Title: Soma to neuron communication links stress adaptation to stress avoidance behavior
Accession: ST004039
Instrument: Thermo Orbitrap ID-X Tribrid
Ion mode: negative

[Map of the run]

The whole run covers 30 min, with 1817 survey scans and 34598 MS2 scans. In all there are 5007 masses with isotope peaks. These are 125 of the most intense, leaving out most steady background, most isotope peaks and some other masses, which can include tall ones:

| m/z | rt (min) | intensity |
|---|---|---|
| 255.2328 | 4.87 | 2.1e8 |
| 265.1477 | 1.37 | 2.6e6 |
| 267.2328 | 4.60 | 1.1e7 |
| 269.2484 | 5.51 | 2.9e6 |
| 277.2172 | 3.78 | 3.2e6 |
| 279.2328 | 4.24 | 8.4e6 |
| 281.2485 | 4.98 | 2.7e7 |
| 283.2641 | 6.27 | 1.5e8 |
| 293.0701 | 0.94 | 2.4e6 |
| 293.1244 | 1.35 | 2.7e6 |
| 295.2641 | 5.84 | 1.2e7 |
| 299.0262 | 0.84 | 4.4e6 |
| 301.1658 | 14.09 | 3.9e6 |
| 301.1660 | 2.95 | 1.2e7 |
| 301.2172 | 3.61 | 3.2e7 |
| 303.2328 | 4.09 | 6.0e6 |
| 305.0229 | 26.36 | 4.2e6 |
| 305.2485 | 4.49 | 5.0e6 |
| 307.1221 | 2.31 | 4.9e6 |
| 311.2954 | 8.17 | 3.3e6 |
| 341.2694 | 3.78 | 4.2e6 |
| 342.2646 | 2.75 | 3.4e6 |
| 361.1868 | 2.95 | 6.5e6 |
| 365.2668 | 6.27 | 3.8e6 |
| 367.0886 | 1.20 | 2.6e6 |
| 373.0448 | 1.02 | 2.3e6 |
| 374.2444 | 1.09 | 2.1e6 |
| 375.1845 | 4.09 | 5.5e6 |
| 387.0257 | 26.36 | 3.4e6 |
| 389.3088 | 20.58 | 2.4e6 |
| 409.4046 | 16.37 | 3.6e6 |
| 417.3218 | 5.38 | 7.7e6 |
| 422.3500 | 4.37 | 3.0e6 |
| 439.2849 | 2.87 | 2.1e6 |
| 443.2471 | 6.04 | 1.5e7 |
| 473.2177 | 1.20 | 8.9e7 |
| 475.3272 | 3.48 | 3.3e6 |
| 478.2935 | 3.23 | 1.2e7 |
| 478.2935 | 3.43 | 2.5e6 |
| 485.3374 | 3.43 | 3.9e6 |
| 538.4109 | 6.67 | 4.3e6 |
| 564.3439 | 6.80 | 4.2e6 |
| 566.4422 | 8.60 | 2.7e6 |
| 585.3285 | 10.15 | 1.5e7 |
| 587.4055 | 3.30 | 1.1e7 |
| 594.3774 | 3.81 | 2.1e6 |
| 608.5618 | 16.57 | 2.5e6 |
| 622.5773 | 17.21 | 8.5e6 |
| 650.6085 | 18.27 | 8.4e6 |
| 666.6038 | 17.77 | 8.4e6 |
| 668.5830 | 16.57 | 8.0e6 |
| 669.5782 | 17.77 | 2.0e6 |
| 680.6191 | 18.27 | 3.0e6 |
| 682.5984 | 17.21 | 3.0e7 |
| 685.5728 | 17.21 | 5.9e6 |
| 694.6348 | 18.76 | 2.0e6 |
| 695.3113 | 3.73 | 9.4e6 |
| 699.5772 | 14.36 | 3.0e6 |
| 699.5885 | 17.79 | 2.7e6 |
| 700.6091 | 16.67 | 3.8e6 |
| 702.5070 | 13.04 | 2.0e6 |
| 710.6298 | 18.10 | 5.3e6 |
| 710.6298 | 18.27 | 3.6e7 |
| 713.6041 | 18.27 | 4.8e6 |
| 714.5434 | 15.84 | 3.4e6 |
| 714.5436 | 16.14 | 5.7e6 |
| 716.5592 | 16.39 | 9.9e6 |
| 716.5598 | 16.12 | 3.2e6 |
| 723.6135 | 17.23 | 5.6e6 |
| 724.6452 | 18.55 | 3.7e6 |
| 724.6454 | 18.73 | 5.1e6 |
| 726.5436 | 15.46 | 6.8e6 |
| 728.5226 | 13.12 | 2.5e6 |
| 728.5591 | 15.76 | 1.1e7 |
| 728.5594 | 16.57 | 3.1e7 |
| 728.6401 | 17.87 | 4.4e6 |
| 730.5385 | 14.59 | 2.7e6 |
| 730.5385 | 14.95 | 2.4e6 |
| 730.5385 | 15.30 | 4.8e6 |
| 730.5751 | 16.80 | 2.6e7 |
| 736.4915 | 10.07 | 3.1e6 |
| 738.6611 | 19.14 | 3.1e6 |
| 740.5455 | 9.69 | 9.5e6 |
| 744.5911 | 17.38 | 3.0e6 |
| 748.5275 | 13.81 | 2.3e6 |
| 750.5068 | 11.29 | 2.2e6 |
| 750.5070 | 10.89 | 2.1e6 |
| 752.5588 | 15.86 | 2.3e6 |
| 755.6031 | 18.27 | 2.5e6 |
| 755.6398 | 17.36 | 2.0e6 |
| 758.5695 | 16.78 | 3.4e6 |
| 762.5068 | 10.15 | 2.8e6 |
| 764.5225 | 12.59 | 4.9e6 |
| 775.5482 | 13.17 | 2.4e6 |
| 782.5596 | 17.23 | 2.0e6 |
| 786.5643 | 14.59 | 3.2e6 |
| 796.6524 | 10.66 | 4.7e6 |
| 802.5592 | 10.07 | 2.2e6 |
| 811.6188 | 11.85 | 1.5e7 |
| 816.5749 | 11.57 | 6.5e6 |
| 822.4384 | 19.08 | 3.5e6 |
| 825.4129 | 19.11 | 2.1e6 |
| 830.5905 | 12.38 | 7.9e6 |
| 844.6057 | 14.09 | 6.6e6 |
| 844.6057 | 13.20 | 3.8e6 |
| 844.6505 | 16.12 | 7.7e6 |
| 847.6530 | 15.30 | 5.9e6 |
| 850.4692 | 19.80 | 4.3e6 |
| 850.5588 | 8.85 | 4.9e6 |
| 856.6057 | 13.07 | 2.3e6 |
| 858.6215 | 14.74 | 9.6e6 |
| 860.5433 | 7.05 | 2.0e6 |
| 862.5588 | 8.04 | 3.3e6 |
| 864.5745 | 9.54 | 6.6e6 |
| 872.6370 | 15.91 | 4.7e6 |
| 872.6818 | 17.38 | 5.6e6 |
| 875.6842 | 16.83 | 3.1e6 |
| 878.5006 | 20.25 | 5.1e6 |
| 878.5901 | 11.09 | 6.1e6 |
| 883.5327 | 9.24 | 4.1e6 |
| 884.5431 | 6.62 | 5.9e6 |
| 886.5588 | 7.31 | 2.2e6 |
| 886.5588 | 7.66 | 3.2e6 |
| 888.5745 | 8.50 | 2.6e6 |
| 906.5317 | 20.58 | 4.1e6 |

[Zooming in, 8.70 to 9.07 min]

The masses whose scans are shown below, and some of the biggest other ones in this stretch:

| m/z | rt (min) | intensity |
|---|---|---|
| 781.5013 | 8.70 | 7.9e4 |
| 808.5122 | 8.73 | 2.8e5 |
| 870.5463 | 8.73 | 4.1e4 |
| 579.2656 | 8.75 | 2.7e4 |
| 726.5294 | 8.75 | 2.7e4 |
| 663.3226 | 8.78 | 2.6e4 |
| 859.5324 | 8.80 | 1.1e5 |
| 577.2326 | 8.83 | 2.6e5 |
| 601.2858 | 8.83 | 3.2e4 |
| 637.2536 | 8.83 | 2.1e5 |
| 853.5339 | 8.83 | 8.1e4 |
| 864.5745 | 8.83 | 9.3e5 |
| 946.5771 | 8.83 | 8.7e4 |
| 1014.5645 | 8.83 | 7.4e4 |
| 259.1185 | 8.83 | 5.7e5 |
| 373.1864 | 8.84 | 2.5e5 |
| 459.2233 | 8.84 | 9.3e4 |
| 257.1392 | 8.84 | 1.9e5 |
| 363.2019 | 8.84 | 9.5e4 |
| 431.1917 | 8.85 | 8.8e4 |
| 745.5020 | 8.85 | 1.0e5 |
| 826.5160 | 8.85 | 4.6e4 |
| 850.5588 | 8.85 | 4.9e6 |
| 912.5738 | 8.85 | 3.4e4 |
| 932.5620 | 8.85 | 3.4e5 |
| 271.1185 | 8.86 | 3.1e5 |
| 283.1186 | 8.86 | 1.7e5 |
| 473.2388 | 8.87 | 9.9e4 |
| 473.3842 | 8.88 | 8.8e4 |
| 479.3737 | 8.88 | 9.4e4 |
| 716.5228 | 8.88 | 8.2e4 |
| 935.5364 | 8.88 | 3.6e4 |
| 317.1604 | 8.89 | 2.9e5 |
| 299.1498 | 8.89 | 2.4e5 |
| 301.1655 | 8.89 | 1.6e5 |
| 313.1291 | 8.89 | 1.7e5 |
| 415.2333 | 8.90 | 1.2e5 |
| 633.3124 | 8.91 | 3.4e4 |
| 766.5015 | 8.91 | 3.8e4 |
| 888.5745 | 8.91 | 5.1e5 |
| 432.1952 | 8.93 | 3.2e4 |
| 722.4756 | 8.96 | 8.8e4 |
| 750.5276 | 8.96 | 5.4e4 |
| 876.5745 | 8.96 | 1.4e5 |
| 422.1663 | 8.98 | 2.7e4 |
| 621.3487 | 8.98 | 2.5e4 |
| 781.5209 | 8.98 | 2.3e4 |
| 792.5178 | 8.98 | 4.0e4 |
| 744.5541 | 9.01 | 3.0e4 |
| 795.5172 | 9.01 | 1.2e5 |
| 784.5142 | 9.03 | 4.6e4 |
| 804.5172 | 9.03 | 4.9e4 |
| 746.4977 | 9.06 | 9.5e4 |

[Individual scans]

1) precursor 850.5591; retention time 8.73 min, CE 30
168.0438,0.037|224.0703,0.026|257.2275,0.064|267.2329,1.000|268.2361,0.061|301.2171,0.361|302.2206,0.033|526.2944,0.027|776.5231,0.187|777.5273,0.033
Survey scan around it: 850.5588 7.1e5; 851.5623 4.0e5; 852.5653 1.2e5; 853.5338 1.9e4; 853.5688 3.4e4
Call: The fragments point to phosphatidylcholine: PC 17:1_20:5, C45H78NO8P, [M+CH3COO]-.
Annotated peaks: 776.5231 = C44H75NO8P- (loss of C3H6O2) | 301.2171 = C20H29O2- | 267.2329 = C17H31O2- | 257.2275 = C19H29-

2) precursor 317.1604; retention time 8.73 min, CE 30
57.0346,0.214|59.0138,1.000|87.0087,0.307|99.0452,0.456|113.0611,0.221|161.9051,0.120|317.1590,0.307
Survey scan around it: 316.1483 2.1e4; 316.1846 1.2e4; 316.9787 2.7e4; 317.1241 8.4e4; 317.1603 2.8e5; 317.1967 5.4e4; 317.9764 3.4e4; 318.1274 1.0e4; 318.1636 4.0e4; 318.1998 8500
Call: The ion is C15H25O7-.
Annotated peaks: 317.1590 = precursor | 113.0611 = C6H9O2- | 99.0452 = C5H7O2- | 87.0087 = C3H3O3- | 59.0138 = C2H3O2- | 57.0346 = C3H5O-

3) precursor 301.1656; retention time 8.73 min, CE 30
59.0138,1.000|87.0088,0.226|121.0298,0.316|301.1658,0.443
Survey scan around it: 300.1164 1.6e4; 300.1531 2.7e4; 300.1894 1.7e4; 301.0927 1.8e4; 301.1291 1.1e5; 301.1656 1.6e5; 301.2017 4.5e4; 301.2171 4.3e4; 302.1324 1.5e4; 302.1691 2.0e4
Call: The ion is C15H25O6-.
Annotated peaks: 301.1658 = precursor | 121.0298 = C7H5O2- | 87.0088 = C3H3O3- | 59.0138 = C2H3O2-

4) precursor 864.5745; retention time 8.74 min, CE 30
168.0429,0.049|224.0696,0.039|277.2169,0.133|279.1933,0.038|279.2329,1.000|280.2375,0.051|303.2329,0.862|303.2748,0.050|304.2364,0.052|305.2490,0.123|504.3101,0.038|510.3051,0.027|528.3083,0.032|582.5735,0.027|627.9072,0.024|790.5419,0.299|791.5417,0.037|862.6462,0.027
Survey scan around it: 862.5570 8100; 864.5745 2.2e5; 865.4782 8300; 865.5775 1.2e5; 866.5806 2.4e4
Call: PC 18:2_20:4, C46H80NO8P, [M+CH3COO]-; phosphatidylcholine by its class-specific fragments.
Annotated peaks: 305.2490 = C20H33O2- | 303.2329 = C20H31O2- | 279.2329 = C18H31O2- | 277.2169 = C18H29O2- | 168.0429 = C4H11NO4P-

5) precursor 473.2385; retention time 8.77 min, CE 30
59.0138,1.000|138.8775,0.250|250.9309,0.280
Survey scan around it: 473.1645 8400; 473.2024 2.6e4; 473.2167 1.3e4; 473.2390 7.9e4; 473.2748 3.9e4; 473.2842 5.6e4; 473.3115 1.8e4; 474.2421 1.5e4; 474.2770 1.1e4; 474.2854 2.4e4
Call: Best ion formula, uncertain: C23H37O10-. This ion alone may not settle the call. The spectrum may be mixed.
Annotated peaks: 59.0138 = C2H3O2-

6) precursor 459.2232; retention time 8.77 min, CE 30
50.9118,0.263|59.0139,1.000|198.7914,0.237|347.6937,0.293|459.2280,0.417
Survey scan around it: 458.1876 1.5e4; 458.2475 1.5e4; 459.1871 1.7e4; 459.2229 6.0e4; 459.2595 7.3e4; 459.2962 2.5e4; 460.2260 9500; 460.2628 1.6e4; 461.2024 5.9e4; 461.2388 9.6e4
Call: Best ion formula, uncertain: C22H35O10-. This scan alone may not settle the call. The spectrum may be mixed.
Annotated peaks: 459.2280 = precursor | 59.0139 = C2H3O2-

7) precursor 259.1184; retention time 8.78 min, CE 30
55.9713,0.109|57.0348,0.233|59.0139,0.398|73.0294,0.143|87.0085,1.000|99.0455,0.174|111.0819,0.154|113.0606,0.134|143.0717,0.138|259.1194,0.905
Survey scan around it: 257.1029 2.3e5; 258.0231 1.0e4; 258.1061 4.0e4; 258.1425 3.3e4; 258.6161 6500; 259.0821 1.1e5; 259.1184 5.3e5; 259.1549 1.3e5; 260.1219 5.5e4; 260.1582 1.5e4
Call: The ion is C12H19O6-.
Annotated peaks: 259.1194 = precursor | 143.0717 = C7H11O3- | 113.0606 = C6H9O2- | 111.0819 = C7H11O- | 99.0455 = C5H7O2- | 87.0085 = C3H3O3- | 73.0294 = C3H5O2- | 59.0139 = C2H3O2- | 57.0348 = C3H5O-

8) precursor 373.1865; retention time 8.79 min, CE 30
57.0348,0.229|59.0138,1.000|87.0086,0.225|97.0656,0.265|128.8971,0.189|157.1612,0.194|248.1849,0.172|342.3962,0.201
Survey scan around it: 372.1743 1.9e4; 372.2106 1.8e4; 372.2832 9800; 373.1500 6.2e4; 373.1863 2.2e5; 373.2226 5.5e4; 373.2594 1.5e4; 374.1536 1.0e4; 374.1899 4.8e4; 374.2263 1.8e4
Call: The ion is C18H29O8-.
Annotated peaks: 97.0656 = C6H9O- | 87.0086 = C3H3O3- | 59.0138 = C2H3O2- | 57.0348 = C3H5O-

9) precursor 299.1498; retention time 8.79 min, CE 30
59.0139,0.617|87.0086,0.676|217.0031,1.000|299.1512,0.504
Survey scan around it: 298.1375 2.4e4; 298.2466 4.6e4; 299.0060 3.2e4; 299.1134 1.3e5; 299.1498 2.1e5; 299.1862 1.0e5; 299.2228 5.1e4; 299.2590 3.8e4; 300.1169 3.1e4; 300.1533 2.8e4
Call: Best ion formula, uncertain: C15H23O6-. This scan alone may not settle the call. The spectrum may be mixed.
Annotated peaks: 299.1512 = precursor | 87.0086 = C3H3O3- | 59.0139 = C2H3O2-

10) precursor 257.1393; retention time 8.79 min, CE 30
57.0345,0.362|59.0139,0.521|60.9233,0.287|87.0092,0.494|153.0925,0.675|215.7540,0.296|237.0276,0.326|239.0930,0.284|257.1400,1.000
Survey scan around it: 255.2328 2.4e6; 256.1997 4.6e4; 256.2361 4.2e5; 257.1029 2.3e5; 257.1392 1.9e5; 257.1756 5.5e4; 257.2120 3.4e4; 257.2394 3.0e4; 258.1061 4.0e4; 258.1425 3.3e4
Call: The ion is C13H21O5-.
Annotated peaks: 257.1400 = precursor | 153.0925 = C9H13O2- | 87.0092 = C3H3O3- | 59.0139 = C2H3O2- | 57.0345 = C3H5O-

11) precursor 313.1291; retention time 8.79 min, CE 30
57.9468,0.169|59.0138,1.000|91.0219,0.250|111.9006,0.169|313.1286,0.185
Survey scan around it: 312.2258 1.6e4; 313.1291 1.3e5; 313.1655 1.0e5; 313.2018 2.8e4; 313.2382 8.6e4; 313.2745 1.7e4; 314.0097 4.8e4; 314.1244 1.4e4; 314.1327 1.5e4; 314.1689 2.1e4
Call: Best ion formula, uncertain: C15H21O7-. This scan alone may not settle the call. The spectrum may be mixed.
Annotated peaks: 313.1286 = precursor | 59.0138 = C2H3O2-

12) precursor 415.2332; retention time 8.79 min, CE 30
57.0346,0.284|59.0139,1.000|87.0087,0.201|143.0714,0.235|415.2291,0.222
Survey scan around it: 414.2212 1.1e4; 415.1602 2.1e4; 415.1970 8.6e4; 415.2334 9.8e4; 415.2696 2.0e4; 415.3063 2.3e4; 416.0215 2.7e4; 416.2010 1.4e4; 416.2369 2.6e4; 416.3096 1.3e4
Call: The ion is C21H35O8-.
Annotated peaks: 415.2291 = precursor | 143.0714 = C7H11O3- | 87.0087 = C3H3O3- | 59.0139 = C2H3O2- | 57.0346 = C3H5O-

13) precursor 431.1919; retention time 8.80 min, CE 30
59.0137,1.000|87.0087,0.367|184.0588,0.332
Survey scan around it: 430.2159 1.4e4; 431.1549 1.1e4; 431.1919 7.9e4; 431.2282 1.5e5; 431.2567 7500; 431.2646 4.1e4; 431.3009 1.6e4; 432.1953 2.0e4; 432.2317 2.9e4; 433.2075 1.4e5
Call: Best ion formula, uncertain: C20H31O10-. The spectrum may be mixed.
Annotated peaks: 87.0087 = C3H3O3- | 59.0137 = C2H3O2-

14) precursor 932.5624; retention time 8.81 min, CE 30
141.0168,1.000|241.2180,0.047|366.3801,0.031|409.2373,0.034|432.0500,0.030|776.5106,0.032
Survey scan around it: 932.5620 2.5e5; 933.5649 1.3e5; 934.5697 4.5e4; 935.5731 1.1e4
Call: Best ion formula, uncertain: C49H84NNaO12P-. This ion alone may not settle the call.
Annotated peaks: 241.2180 = C15H29O2- | 141.0168 = C4H6NaO4-

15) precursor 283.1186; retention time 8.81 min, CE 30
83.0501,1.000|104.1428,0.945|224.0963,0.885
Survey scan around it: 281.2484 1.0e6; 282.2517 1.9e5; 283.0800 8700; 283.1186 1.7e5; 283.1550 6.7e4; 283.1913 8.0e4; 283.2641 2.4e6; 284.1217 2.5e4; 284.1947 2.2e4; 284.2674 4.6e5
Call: The ion is C14H19O6-. This scan alone may not settle the call. The spectrum may be mixed.

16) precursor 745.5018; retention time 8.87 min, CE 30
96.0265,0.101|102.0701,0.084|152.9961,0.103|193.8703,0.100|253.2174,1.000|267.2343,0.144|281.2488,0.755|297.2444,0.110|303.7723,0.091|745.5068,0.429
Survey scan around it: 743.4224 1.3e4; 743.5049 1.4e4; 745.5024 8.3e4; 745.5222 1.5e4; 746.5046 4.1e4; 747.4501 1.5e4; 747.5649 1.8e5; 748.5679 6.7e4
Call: The fragments point to phosphatidylglycerol (or its isomer BMP): PG 16:1_18:1, C40H75O10P, [M-H]-.
Annotated peaks: 745.5068 = precursor | 297.2444 = C18H33O3- | 281.2488 = C18H33O2- | 253.2174 = C16H29O2- | 152.9961 = C3H6O5P-

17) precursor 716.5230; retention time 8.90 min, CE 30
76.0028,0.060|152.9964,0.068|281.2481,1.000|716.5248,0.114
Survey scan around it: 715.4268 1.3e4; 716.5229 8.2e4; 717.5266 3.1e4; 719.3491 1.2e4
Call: Probably PE 34:1, C39H76NO8P, as [M-H]-.
Annotated peaks: 716.5248 = precursor | 281.2481 = C18H33O2- | 152.9964 = C3H6O5P-

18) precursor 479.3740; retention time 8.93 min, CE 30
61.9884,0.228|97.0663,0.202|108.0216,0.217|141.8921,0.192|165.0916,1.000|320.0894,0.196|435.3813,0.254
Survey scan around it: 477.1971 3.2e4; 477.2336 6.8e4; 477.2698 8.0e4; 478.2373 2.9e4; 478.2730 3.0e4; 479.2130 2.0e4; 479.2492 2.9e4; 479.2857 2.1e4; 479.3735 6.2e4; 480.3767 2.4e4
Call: The ion is C29H51O5-.
Annotated peaks: 165.0916 = C10H13O2- | 108.0216 = C6H4O2-• | 97.0663 = C6H9O-

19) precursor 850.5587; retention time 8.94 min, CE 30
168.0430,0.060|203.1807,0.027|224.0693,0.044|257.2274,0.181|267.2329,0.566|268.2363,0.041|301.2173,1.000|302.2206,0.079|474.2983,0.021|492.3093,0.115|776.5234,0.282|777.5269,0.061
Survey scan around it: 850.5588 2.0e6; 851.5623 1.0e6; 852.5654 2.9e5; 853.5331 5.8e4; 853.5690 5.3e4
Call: Appears at about the same time as scan 4, and the two masses fit one molecule, C46H80NO8P, as [M+CH3COO]- there and [M+HCOO]- here. From this scan alone: PC 17:1_20:5, C45H78NO8P, [M+CH3COO]-; phosphatidylcholine by its class-specific fragments.
Annotated peaks: 776.5234 = C44H75NO8P- (loss of C3H6O2) | 492.3093 = C24H47NO7P- | 301.2173 = C20H29O2- | 267.2329 = C17H31O2- | 257.2274 = C19H29- | 224.0693 = C7H15NO5P- | 168.0430 = C4H11NO4P-

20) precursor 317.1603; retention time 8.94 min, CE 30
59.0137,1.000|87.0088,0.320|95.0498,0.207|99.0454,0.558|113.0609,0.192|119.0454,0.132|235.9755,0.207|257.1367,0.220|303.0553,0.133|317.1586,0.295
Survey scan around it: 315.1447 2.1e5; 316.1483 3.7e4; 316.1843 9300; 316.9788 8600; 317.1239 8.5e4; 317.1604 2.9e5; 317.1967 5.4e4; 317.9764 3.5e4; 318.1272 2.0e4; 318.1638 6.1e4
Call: The ion is C15H25O7-.
Annotated peaks: 317.1586 = precursor | 113.0609 = C6H9O2- | 99.0454 = C5H7O2- | 95.0498 = C6H7O- | 87.0088 = C3H3O3- | 59.0137 = C2H3O2-

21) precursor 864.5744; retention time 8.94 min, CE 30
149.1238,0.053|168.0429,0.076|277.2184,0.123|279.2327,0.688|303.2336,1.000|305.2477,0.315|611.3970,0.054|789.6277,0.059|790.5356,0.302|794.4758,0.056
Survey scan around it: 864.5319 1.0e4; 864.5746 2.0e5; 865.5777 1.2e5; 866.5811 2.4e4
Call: PC 18:2_20:4, C46H80NO8P, [M+CH3COO]-; phosphatidylcholine by its class-specific fragments.
Annotated peaks: 611.3970 = C37H55O7- | 305.2477 = C20H33O2- | 303.2336 = C20H31O2- | 279.2327 = C18H31O2- | 168.0429 = C4H11NO4P-

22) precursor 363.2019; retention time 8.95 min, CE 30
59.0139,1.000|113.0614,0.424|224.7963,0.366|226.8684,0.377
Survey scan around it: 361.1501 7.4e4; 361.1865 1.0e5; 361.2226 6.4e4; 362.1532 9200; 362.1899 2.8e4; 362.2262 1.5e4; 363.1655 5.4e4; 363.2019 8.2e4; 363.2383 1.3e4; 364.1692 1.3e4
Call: The ion is C17H31O8-.
Annotated peaks: 113.0614 = C6H9O2- | 59.0139 = C2H3O2-

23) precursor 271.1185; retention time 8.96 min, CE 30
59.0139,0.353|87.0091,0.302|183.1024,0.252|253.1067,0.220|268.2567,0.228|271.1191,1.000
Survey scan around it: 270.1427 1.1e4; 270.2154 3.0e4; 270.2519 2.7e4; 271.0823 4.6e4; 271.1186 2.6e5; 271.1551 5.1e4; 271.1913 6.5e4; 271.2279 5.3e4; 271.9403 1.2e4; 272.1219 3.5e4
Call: Best ion formula, uncertain: C13H19O6-.
Annotated peaks: 271.1191 = precursor | 183.1024 = C10H15O3- (loss of C3H4O3) | 87.0091 = C3H3O3- | 59.0139 = C2H3O2-

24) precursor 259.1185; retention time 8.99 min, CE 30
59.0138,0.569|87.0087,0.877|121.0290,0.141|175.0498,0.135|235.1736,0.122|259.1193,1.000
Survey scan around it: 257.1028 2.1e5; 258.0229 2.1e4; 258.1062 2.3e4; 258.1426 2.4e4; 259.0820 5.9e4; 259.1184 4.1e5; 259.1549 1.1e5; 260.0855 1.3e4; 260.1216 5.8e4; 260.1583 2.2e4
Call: The ion is C12H19O6-.
Annotated peaks: 259.1193 = precursor | 121.0290 = C7H5O2- | 87.0087 = C3H3O3- | 59.0138 = C2H3O2-

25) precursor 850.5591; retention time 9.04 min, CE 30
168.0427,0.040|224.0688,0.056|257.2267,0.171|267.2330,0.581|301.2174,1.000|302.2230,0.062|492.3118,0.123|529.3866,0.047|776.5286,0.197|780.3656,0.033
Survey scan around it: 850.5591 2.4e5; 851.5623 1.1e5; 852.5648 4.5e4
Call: This mass peaks at the same time as that of scan 4, and together they fit one molecule, C46H80NO8P, as [M+CH3COO]- there and [M+HCOO]- here. So this ion is probably C47H81NO10P-.
Annotated peaks: 301.2174 = C20H29O2- | 267.2330 = C17H31O2- | 257.2267 = C19H29- | 224.0688 = C7H15NO5P- | 168.0427 = C4H11NO4P-

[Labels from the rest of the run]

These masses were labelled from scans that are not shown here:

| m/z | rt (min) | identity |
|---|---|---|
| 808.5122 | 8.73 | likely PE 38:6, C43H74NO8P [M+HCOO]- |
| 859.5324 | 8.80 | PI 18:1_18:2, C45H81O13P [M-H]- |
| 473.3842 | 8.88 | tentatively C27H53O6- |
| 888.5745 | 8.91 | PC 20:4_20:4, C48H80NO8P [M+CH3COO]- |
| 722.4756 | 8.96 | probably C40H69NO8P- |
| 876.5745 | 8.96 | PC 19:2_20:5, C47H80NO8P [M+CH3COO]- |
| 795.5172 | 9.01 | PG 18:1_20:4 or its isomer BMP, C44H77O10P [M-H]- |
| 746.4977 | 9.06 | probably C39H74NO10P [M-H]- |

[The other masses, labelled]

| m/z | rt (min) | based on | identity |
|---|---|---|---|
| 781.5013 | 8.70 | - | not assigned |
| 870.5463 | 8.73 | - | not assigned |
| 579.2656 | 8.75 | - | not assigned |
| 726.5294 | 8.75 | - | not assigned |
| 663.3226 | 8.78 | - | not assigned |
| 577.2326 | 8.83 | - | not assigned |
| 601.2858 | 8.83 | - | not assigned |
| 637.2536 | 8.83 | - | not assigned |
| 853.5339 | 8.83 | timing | probably [M+NO3]- of the molecule that gives 850.5588 (PC 17:1_20:5) |
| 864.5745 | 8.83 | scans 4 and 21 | PC 18:2_20:4, C46H80NO8P [M+CH3COO]- |
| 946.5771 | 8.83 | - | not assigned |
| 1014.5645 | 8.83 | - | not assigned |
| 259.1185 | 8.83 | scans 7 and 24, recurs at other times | C12H19O6- (perhaps background, or a peak's tail) |
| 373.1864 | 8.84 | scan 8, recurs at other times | C18H29O8- (perhaps background, or a peak's tail) |
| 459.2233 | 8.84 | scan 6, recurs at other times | tentatively C22H35O10- (the spectrum may be mixed) (perhaps background, or a peak's tail) |
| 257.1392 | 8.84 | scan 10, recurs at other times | C13H21O5- (perhaps background, or a peak's tail) |
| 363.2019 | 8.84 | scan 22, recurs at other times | C17H31O8- (perhaps background, or a peak's tail) |
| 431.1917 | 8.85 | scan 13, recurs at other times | tentatively C20H31O10- (the spectrum may be mixed) (perhaps background, or a peak's tail) |
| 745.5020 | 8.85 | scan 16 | PG 16:1_18:1 or its isomer BMP, C40H75O10P [M-H]- |
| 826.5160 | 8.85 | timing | probably [M+Cl]- of the molecule that gives 850.5588 (PC 17:1_20:5) |
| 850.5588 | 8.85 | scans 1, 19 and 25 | PC 17:1_20:5, C45H78NO8P [M+CH3COO]- |
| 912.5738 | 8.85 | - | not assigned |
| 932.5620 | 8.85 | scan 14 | tentatively C49H84NNaO12P- |
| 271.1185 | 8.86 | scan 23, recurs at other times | tentatively C13H19O6- (perhaps background, or a peak's tail) |
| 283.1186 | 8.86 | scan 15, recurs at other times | probably C14H19O6- (the spectrum may be mixed) (perhaps background, or a peak's tail) |
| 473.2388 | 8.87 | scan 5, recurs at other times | tentatively C23H37O10- (the spectrum may be mixed) (perhaps background, or a peak's tail) |
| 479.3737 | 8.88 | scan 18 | C29H51O5- |
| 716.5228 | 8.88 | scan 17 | likely PE 34:1, C39H76NO8P [M-H]- |
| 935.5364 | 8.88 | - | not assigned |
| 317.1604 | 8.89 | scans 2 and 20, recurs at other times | C15H25O7- (perhaps background, or a peak's tail) |
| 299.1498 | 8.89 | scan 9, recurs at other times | tentatively C15H23O6- (the spectrum may be mixed) (perhaps background, or a peak's tail) |
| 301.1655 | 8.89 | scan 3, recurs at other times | C15H25O6- (perhaps background, or a peak's tail) |
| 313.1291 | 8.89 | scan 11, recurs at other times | tentatively C15H21O7- (the spectrum may be mixed) (perhaps background, or a peak's tail) |
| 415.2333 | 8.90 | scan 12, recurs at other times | C21H35O8- (perhaps background, or a peak's tail) |
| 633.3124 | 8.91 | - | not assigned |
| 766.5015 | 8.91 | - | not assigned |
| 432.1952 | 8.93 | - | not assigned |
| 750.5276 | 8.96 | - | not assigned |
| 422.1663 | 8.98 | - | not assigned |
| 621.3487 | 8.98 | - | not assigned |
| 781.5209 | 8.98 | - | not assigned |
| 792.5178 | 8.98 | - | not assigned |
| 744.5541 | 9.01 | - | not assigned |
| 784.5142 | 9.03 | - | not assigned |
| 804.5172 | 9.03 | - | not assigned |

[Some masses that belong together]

- At 8.85 min, 3 masses probably come from one molecule, PC 17:1_20:5 (C45H78NO8P): 850.5588 [M+CH3COO]-, 826.5160 [M+Cl]- and 853.5339 [M+NO3]-.